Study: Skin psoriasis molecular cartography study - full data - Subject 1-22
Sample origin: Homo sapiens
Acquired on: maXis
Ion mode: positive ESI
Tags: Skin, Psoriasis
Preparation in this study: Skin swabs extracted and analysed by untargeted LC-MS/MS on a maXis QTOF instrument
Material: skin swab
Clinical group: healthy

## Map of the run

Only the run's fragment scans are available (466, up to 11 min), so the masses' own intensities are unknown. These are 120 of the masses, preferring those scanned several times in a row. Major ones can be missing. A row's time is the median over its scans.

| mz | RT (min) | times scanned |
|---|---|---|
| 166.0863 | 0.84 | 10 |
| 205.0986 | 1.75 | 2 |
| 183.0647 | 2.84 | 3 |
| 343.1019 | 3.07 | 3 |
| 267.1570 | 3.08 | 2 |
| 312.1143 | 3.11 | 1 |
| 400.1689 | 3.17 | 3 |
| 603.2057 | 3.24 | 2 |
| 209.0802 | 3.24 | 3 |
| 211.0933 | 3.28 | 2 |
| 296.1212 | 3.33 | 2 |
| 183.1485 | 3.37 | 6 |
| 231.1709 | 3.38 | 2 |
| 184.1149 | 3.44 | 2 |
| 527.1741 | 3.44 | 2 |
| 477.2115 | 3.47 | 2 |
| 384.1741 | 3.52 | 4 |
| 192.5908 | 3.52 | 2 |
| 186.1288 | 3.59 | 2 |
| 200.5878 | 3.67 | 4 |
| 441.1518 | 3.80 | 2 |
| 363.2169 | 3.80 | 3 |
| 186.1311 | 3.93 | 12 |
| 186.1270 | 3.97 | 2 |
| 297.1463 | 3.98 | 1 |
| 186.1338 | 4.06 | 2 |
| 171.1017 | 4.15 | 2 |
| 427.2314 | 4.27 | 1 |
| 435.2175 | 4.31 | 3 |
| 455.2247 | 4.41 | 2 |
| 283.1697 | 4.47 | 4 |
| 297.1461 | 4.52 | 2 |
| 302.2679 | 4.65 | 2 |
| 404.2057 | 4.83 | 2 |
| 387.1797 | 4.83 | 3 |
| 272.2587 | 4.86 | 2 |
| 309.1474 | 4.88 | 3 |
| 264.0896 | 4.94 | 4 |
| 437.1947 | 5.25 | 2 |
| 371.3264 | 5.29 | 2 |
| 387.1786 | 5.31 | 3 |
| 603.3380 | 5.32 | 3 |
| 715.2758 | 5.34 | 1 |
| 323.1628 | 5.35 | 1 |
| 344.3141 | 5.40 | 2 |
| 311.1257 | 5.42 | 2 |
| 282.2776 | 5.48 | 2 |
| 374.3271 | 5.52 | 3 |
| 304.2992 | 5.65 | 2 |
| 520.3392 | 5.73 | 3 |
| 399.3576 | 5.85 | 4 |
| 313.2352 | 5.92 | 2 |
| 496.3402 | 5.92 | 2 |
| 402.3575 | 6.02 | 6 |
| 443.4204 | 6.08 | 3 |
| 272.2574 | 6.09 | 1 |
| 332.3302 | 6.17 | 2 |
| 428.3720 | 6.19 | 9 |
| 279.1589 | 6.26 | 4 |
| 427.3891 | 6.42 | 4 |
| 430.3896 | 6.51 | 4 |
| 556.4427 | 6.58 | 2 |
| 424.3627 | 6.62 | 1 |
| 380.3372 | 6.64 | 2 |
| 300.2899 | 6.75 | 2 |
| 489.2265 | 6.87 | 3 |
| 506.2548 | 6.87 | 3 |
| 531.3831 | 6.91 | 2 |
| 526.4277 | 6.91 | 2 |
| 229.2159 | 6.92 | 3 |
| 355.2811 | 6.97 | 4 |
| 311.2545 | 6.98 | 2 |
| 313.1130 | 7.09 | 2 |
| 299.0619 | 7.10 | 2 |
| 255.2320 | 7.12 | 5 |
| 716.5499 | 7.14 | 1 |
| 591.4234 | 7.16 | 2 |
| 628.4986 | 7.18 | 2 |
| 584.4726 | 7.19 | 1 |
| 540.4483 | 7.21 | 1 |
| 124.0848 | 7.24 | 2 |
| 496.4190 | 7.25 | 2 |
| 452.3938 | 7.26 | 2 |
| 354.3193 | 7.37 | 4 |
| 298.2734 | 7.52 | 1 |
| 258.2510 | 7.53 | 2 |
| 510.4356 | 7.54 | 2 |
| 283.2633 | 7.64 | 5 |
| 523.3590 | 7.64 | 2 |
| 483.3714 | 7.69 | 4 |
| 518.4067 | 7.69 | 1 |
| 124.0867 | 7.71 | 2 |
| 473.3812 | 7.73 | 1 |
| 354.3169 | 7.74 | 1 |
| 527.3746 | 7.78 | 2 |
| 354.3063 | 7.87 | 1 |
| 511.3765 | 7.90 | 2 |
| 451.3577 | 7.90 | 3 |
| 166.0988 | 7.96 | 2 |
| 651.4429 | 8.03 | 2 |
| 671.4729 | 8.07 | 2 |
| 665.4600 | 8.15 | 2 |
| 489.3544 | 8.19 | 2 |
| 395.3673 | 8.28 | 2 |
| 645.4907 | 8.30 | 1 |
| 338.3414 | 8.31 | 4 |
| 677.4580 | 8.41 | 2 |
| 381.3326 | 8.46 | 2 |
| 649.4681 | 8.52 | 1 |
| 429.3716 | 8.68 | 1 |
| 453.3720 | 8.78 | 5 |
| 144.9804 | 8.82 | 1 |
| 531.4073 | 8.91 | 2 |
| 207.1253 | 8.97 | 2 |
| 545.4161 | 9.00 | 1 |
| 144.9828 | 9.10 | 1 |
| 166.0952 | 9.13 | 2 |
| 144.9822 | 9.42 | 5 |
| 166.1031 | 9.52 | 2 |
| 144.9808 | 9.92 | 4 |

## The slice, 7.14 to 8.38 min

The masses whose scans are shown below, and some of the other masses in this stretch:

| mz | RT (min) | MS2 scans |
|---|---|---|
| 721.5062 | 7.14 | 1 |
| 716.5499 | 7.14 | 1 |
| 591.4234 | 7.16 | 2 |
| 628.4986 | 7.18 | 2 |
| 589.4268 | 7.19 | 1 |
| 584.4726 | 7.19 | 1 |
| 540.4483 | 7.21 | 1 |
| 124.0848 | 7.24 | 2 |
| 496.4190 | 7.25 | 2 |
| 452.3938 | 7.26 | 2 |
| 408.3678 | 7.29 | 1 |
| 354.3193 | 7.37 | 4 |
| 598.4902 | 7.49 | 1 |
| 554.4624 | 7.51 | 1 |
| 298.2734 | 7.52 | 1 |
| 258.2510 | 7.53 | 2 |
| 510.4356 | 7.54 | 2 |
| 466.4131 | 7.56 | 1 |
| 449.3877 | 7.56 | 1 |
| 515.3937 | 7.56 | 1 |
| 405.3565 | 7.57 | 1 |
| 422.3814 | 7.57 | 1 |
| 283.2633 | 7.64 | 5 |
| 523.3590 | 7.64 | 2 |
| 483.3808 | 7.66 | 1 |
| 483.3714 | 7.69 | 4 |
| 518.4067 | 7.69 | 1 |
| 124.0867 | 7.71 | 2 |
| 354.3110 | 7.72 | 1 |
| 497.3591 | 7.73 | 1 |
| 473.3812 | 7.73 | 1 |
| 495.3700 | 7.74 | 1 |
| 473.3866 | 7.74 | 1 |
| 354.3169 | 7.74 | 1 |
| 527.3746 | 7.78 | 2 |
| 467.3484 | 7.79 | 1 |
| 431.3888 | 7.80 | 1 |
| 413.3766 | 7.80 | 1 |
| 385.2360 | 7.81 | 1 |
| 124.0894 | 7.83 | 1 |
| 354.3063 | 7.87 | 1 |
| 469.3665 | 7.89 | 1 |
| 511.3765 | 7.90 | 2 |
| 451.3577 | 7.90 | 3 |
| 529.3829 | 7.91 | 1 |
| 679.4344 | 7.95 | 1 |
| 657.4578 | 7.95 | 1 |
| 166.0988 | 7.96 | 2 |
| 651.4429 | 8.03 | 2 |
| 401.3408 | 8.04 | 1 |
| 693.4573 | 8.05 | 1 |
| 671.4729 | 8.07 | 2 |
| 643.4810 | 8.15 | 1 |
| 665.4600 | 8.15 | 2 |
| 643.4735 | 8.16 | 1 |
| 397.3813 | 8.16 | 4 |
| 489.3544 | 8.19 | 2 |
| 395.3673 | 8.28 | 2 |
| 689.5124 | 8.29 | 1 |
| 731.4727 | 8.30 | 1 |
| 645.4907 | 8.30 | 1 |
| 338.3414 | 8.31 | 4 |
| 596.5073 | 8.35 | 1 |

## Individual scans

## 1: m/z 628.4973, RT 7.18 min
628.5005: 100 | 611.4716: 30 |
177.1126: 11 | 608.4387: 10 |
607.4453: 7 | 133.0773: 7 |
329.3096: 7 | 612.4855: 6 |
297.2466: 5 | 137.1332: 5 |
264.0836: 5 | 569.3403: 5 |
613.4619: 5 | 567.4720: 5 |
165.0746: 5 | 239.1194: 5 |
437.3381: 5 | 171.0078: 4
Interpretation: Composition C32H70NO10+; not identified further. A better scan would help confirm this.

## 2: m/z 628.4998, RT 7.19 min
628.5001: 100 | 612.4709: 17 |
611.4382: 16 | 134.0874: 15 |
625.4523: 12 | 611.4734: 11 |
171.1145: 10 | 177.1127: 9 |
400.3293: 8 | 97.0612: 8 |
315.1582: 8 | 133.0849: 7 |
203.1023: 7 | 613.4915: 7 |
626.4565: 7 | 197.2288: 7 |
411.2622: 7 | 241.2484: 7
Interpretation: Composition C32H70NO10+; not identified further. A better scan would help confirm this.

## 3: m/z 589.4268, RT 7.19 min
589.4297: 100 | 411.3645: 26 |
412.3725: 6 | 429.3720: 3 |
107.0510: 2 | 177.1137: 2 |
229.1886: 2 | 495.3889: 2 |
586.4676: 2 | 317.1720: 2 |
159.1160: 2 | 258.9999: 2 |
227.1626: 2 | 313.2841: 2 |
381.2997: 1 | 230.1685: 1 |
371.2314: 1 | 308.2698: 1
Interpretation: Best ion formula, uncertain: C30H62NaO9+. Another ion of the same compound would help confirm this.

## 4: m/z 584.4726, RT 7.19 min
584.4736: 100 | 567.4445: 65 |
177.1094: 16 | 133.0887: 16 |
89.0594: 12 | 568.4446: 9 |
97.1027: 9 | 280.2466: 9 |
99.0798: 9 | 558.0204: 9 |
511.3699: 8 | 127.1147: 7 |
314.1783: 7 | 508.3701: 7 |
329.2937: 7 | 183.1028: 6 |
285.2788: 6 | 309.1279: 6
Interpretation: Best ion formula, uncertain: C30H66NO9+. (p = 0.75).
Peak formulas, by exact mass: 584.4736: C30H66NO9+ (precursor); 568.4446: C29H62NO9+ loss of CH4; 567.4445: C30H63O9+ loss of NH3; 314.1783: C12H28NO8+; 285.2788: C18H37O2+; 183.1028: C10H15O3+; 99.0798: C6H11O+; 89.0594: C4H9O2+

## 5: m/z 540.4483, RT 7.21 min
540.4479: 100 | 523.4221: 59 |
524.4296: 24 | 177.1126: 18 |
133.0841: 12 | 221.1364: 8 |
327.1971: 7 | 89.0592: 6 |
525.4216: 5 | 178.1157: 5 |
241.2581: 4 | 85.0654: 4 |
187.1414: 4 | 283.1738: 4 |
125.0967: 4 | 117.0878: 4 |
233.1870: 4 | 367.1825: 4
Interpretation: Likely formula C28H58O8 ([M+NH4]+, ion C28H62NO8+). A better scan would help confirm this. (p = 0.70).
Peak formulas, by exact mass: 540.4479: C28H62NO8+ (precursor); 523.4221: C28H59O8+ loss of NH3; 283.1738: C12H27O7+; 125.0967: C8H13O+; 85.0654: C5H9O+
Possible structures for C28H58O8 [M+NH4]+ (probability): CCCCCCCCCCCCCCOCCOCCOCCOCCOCCOCCOCCO 24%; none of these 76%

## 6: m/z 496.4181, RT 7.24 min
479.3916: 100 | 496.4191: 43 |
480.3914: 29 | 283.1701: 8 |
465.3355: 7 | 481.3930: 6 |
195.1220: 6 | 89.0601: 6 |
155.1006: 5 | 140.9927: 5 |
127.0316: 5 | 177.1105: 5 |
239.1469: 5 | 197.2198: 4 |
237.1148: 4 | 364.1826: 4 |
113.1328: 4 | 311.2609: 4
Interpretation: Losses from the precursor: NH3 to 479.3916. Low-mass fragments fit 89.0601 C4H9O2+. Ranked ion formulas (unconfirmed): C33H54NO2+ 0.23. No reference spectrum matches.

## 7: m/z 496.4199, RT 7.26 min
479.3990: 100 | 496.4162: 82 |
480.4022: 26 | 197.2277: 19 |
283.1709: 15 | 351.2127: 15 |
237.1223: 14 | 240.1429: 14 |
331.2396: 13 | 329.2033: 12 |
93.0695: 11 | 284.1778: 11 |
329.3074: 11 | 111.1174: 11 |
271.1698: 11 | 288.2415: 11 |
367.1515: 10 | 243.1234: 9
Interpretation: Best ion formula, uncertain: C26H58NO7+. A better scan would help confirm this.

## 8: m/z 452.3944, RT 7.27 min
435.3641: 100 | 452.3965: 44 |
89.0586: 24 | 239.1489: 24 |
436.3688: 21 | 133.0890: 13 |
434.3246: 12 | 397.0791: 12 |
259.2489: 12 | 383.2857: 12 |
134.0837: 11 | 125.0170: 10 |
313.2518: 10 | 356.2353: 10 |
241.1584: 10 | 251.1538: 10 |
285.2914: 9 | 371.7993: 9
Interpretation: Composition C24H54NO6+; not identified further. A better scan would help confirm this.

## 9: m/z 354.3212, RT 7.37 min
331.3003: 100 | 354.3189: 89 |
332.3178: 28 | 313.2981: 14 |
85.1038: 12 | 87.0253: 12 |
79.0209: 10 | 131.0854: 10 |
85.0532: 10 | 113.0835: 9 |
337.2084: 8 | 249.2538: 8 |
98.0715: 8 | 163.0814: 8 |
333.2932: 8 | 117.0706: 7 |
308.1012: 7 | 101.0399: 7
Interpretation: Low-mass fragments fit 131.0854 C10H11+, 117.0706 C9H9+. No formula scored well. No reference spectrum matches.

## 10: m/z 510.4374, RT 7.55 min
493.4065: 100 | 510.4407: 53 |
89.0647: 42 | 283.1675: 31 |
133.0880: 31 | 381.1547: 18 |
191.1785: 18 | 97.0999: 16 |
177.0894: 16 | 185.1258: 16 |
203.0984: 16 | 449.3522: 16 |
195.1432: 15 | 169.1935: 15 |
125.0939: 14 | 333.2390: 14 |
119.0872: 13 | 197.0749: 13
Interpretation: Composition C27H60NO7+; not identified further. A better scan would help confirm this.

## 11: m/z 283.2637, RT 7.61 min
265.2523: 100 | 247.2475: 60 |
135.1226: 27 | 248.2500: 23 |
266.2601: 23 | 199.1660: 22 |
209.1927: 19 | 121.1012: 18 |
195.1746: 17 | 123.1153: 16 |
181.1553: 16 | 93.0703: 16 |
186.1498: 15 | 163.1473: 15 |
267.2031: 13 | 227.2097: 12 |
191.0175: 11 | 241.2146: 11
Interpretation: Likely formula C18H34O2 ([M+H]+, ion C18H35O2+). Some main peaks are unassigned, so the spectrum may be mixed.

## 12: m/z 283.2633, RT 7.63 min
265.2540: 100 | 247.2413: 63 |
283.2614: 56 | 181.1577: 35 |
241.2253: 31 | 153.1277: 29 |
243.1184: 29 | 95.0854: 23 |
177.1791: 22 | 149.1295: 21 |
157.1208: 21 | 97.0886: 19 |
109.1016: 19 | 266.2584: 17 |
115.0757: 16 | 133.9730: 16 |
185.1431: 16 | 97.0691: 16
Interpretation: Composition C18H35O2+; not identified further.

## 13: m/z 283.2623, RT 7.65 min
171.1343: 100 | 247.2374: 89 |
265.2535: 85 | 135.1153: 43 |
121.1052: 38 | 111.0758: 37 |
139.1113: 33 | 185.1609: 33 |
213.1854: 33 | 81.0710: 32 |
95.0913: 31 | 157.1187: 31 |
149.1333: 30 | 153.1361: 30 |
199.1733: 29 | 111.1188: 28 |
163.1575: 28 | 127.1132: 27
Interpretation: Composition C18H35O2+; not identified further. Some main peaks are unassigned, so the spectrum may be mixed.

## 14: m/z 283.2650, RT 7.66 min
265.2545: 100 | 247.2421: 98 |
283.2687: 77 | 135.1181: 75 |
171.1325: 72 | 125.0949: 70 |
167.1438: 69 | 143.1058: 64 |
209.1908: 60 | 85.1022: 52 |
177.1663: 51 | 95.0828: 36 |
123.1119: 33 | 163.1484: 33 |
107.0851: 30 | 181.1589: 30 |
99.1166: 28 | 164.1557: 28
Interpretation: Losses from the precursor: H2O to 265.2545. Low-mass fragments fit 167.1438 C11H19O+, 99.1166 C7H15+, 85.1022 C6H13+. No formula scored well. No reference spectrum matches.

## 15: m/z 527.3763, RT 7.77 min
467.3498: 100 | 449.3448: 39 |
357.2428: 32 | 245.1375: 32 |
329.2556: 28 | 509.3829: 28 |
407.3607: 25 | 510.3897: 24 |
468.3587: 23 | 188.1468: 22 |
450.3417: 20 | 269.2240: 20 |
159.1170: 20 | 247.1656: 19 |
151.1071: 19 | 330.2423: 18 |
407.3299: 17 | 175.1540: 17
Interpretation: Best ion formula, uncertain: C33H51O5+. A better scan would help confirm this. Some main peaks are unassigned, so the spectrum may be mixed.

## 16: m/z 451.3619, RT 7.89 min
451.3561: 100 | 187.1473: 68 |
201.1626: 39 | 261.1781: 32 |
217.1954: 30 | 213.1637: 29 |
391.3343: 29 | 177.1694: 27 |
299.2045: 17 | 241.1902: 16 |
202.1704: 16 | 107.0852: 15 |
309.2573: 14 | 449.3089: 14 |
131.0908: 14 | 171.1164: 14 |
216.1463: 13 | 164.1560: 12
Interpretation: Low-mass fragments fit 171.1164 C13H15+, 107.0852 C8H11+. No formula scored well. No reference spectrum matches.

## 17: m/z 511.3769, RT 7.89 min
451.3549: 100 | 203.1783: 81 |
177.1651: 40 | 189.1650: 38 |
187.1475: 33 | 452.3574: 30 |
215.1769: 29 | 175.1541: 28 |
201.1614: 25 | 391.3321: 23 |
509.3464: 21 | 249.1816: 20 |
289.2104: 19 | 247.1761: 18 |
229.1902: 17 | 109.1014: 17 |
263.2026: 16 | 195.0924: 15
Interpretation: Losses from the precursor: C2H4O2 to 451.3549. Low-mass fragments fit 109.1014 C8H13+. No formula scored well. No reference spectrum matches.

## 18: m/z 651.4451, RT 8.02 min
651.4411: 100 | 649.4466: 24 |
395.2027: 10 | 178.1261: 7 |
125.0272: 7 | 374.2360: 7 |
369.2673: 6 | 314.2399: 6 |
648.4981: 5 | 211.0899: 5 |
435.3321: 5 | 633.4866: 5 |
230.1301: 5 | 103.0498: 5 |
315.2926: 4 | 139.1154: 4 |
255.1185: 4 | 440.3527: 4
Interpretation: Best ion formula, uncertain: C35H64NaO9+. Another ion of the same compound would help confirm this.

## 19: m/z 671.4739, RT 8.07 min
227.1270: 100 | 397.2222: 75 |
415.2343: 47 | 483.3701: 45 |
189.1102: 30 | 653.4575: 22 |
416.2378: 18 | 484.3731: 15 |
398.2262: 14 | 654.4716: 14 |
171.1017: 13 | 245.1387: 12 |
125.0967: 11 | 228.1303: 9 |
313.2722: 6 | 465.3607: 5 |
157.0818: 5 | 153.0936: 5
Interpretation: Best ion formula, uncertain: C37H67O10+.
Peak formulas, by exact mass: 654.4716: C37H66O9+•; 653.4575: C37H65O9+ loss of H2O; 483.3701: C28H51O6+ loss of C9H16O4; 415.2343: C21H35O8+; 397.2222: C21H33O7+; 313.2722: C19H37O3+; 245.1387: C12H21O5+; 227.1270: C12H19O4+; 171.1017: C9H15O3+; 125.0967: C8H13O+

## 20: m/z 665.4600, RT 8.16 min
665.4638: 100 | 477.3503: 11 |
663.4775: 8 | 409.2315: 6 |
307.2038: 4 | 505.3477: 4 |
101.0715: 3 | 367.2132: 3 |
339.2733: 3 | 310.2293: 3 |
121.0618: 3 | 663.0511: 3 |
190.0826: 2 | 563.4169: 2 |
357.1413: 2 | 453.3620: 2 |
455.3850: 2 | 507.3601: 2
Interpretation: Composition C36H66NaO9+; not identified further. Another ion of the same compound would help confirm this.

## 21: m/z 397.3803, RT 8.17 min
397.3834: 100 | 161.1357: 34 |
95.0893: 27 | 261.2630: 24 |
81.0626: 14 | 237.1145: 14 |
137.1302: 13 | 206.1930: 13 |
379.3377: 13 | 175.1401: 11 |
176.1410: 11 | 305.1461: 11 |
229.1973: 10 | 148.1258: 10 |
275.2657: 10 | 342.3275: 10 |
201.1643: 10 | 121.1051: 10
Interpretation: Composition C29H49+; not identified further. A better scan would help confirm this. Some main peaks are unassigned, so the spectrum may be mixed.

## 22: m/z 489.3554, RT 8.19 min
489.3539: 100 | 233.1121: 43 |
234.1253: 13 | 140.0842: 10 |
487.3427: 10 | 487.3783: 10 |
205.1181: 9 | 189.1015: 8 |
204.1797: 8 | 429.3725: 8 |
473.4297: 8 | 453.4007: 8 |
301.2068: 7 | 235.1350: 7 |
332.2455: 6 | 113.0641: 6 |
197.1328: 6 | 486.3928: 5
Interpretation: Best ion formula, uncertain: C30H49O5+. A better scan would help confirm this.

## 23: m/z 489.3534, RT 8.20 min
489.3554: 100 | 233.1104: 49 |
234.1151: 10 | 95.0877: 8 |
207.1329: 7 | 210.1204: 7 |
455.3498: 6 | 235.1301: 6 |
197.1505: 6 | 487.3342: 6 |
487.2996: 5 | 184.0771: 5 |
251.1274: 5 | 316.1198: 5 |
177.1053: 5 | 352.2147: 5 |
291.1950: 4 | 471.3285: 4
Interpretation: Best ion formula, uncertain: C30H49O5+. A better scan would help confirm this.

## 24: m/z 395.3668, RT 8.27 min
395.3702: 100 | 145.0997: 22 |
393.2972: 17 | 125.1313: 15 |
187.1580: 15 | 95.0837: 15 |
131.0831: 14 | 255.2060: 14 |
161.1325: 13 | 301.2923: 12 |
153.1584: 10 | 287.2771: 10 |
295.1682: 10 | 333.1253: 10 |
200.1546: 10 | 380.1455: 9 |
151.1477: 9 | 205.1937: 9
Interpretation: Best ion formula, uncertain: C29H47+. A better scan would help confirm this.

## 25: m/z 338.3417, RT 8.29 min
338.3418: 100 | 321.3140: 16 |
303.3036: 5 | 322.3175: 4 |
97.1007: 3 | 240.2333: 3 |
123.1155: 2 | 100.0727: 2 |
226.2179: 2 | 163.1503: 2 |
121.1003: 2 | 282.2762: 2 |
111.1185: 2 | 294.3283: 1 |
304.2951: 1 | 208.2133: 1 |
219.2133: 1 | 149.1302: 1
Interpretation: Probably FA 22:1 amide, C22H43NO, as [M+H]+. (p = 0.75).
Peak formulas, by exact mass: 338.3418: C22H44NO+ (precursor); 321.3140: C22H41O+ loss of NH3; 303.3036: C22H39+ loss of H2O + NH3; 240.2333: C15H30NO+ loss of C7H14; 226.2179: C14H28NO+ loss of C8H16; 123.1155: C9H15+; 121.1003: C9H13+; 97.1007: C7H13+

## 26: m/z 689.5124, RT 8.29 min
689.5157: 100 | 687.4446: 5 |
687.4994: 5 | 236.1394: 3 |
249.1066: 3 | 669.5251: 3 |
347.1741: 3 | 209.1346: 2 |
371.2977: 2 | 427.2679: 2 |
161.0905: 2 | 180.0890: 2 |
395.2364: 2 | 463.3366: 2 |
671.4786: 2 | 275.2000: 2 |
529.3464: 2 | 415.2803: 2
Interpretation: Best ion formula, uncertain: C36H74NaO10+. Another ion of the same compound would help confirm this.

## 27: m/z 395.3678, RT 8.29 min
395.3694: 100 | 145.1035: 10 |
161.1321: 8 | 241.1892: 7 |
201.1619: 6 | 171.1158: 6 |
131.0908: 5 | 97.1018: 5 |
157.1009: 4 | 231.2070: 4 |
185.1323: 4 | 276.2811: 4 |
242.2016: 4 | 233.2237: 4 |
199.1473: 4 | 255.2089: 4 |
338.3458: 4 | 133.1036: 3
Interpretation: Best ion formula, uncertain: C29H47+.

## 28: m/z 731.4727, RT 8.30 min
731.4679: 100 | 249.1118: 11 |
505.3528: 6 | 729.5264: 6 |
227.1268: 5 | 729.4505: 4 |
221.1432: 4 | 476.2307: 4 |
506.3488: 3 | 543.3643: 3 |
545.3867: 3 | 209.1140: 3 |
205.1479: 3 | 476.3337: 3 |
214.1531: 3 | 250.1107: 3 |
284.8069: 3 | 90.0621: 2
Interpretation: No formula scored well. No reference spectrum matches.

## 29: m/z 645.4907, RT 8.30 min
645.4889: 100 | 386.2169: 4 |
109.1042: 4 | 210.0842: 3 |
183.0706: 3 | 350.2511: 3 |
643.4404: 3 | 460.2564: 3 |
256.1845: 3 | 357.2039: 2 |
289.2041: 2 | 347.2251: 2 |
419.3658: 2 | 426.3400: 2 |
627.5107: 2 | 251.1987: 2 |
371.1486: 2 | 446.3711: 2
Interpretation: Best ion formula, uncertain: C34H70NaO9+. Another ion of the same compound would help confirm this.

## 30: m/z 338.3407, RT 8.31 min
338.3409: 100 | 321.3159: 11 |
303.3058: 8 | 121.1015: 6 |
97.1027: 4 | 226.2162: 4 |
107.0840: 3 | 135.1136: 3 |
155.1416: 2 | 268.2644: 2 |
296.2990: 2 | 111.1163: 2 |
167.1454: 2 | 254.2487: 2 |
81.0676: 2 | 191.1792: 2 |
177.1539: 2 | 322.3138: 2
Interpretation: Probably FA 22:1 amide, C22H43NO, as [M+H]+. (p = 0.75).
Peak formulas, by exact mass: 338.3409: C22H44NO+ (precursor); 321.3159: C22H41O+ loss of NH3; 303.3058: C22H39+ loss of H2O + NH3; 268.2644: C17H34NO+ loss of C5H10; 254.2487: C16H32NO+ loss of C6H12; 226.2162: C14H28NO+ loss of C8H16; 121.1015: C9H13+; 111.1163: C8H15+

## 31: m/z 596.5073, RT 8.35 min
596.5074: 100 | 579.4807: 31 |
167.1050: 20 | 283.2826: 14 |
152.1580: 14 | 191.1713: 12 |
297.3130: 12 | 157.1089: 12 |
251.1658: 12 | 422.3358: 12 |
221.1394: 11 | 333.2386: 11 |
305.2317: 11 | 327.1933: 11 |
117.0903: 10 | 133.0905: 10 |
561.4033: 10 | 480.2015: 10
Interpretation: Best ion formula, uncertain: C32H70NO8+. A better scan would help confirm this.

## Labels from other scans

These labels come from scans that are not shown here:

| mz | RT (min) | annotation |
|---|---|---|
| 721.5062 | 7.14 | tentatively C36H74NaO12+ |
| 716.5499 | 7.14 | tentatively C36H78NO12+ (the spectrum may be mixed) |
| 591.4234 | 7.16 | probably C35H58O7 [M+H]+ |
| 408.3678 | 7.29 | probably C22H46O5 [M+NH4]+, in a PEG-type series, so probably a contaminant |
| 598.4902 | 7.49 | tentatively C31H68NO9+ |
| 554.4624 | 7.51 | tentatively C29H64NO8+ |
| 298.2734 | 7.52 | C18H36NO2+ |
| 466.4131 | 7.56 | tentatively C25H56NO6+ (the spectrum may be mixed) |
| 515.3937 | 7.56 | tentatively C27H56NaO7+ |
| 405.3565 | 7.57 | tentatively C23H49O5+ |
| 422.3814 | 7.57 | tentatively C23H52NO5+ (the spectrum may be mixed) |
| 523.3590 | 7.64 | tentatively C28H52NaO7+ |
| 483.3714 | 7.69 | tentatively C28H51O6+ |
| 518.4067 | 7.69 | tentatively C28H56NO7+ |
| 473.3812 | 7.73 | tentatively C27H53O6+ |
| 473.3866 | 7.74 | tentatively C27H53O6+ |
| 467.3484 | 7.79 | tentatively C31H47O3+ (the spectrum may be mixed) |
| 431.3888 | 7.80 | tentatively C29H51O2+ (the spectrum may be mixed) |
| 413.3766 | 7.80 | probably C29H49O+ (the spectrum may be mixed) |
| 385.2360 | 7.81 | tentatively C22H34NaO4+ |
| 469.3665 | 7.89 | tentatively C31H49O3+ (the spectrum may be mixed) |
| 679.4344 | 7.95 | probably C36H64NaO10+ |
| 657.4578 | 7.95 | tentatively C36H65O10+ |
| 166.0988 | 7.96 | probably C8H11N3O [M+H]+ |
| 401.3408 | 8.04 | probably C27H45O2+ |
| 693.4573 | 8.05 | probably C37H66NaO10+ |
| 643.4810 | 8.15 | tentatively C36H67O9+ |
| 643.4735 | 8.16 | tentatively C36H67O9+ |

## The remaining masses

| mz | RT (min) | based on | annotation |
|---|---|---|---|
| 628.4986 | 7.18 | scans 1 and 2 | probably C32H70NO10+, in a PEG-type series, so probably a contaminant |
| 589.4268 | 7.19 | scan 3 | tentatively C30H62NaO9+ |
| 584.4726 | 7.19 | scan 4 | tentatively C30H66NO9+, in a PEG-type series, so probably a contaminant |
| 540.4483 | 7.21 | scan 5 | probably C28H58O8 [M+NH4]+, in a PEG-type series, so probably a contaminant |
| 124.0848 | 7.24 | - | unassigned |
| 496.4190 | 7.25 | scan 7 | tentatively C26H58NO7+, in a PEG-type series, so probably a contaminant |
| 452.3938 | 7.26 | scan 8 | probably C24H54NO6+, in a PEG-type series, so probably a contaminant |
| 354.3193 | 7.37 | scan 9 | unassigned |
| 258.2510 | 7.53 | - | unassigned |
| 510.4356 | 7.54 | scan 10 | probably C27H60NO7+ |
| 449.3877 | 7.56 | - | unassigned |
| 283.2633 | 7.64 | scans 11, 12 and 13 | probably C18H34O2 [M+H]+ (the spectrum may be mixed) |
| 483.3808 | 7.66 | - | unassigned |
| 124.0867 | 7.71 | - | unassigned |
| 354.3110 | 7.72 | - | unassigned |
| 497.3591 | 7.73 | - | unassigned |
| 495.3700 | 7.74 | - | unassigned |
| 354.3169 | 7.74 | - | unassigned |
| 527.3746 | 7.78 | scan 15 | tentatively C33H51O5+ (the spectrum may be mixed) |
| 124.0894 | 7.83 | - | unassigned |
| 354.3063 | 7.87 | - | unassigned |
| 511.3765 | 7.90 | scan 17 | unassigned |
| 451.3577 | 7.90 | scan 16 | unassigned |
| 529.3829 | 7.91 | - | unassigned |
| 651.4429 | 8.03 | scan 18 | tentatively C35H64NaO9+ |
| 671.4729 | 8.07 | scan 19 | tentatively C37H67O10+ |
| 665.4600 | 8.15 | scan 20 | probably C36H66NaO9+ |
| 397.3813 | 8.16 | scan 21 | probably C29H49+ (the spectrum may be mixed) |
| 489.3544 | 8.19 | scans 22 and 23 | tentatively C30H49O5+ |
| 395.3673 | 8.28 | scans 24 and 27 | tentatively C29H47+ |
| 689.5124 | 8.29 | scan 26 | tentatively C36H74NaO10+ |
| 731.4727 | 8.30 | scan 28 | unassigned |
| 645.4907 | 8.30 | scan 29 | tentatively C34H70NaO9+ |
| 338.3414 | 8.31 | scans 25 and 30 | likely FA 22:1 amide, C22H43NO [M+H]+, usually a lab contaminant |
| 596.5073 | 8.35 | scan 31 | tentatively C32H70NO8+ |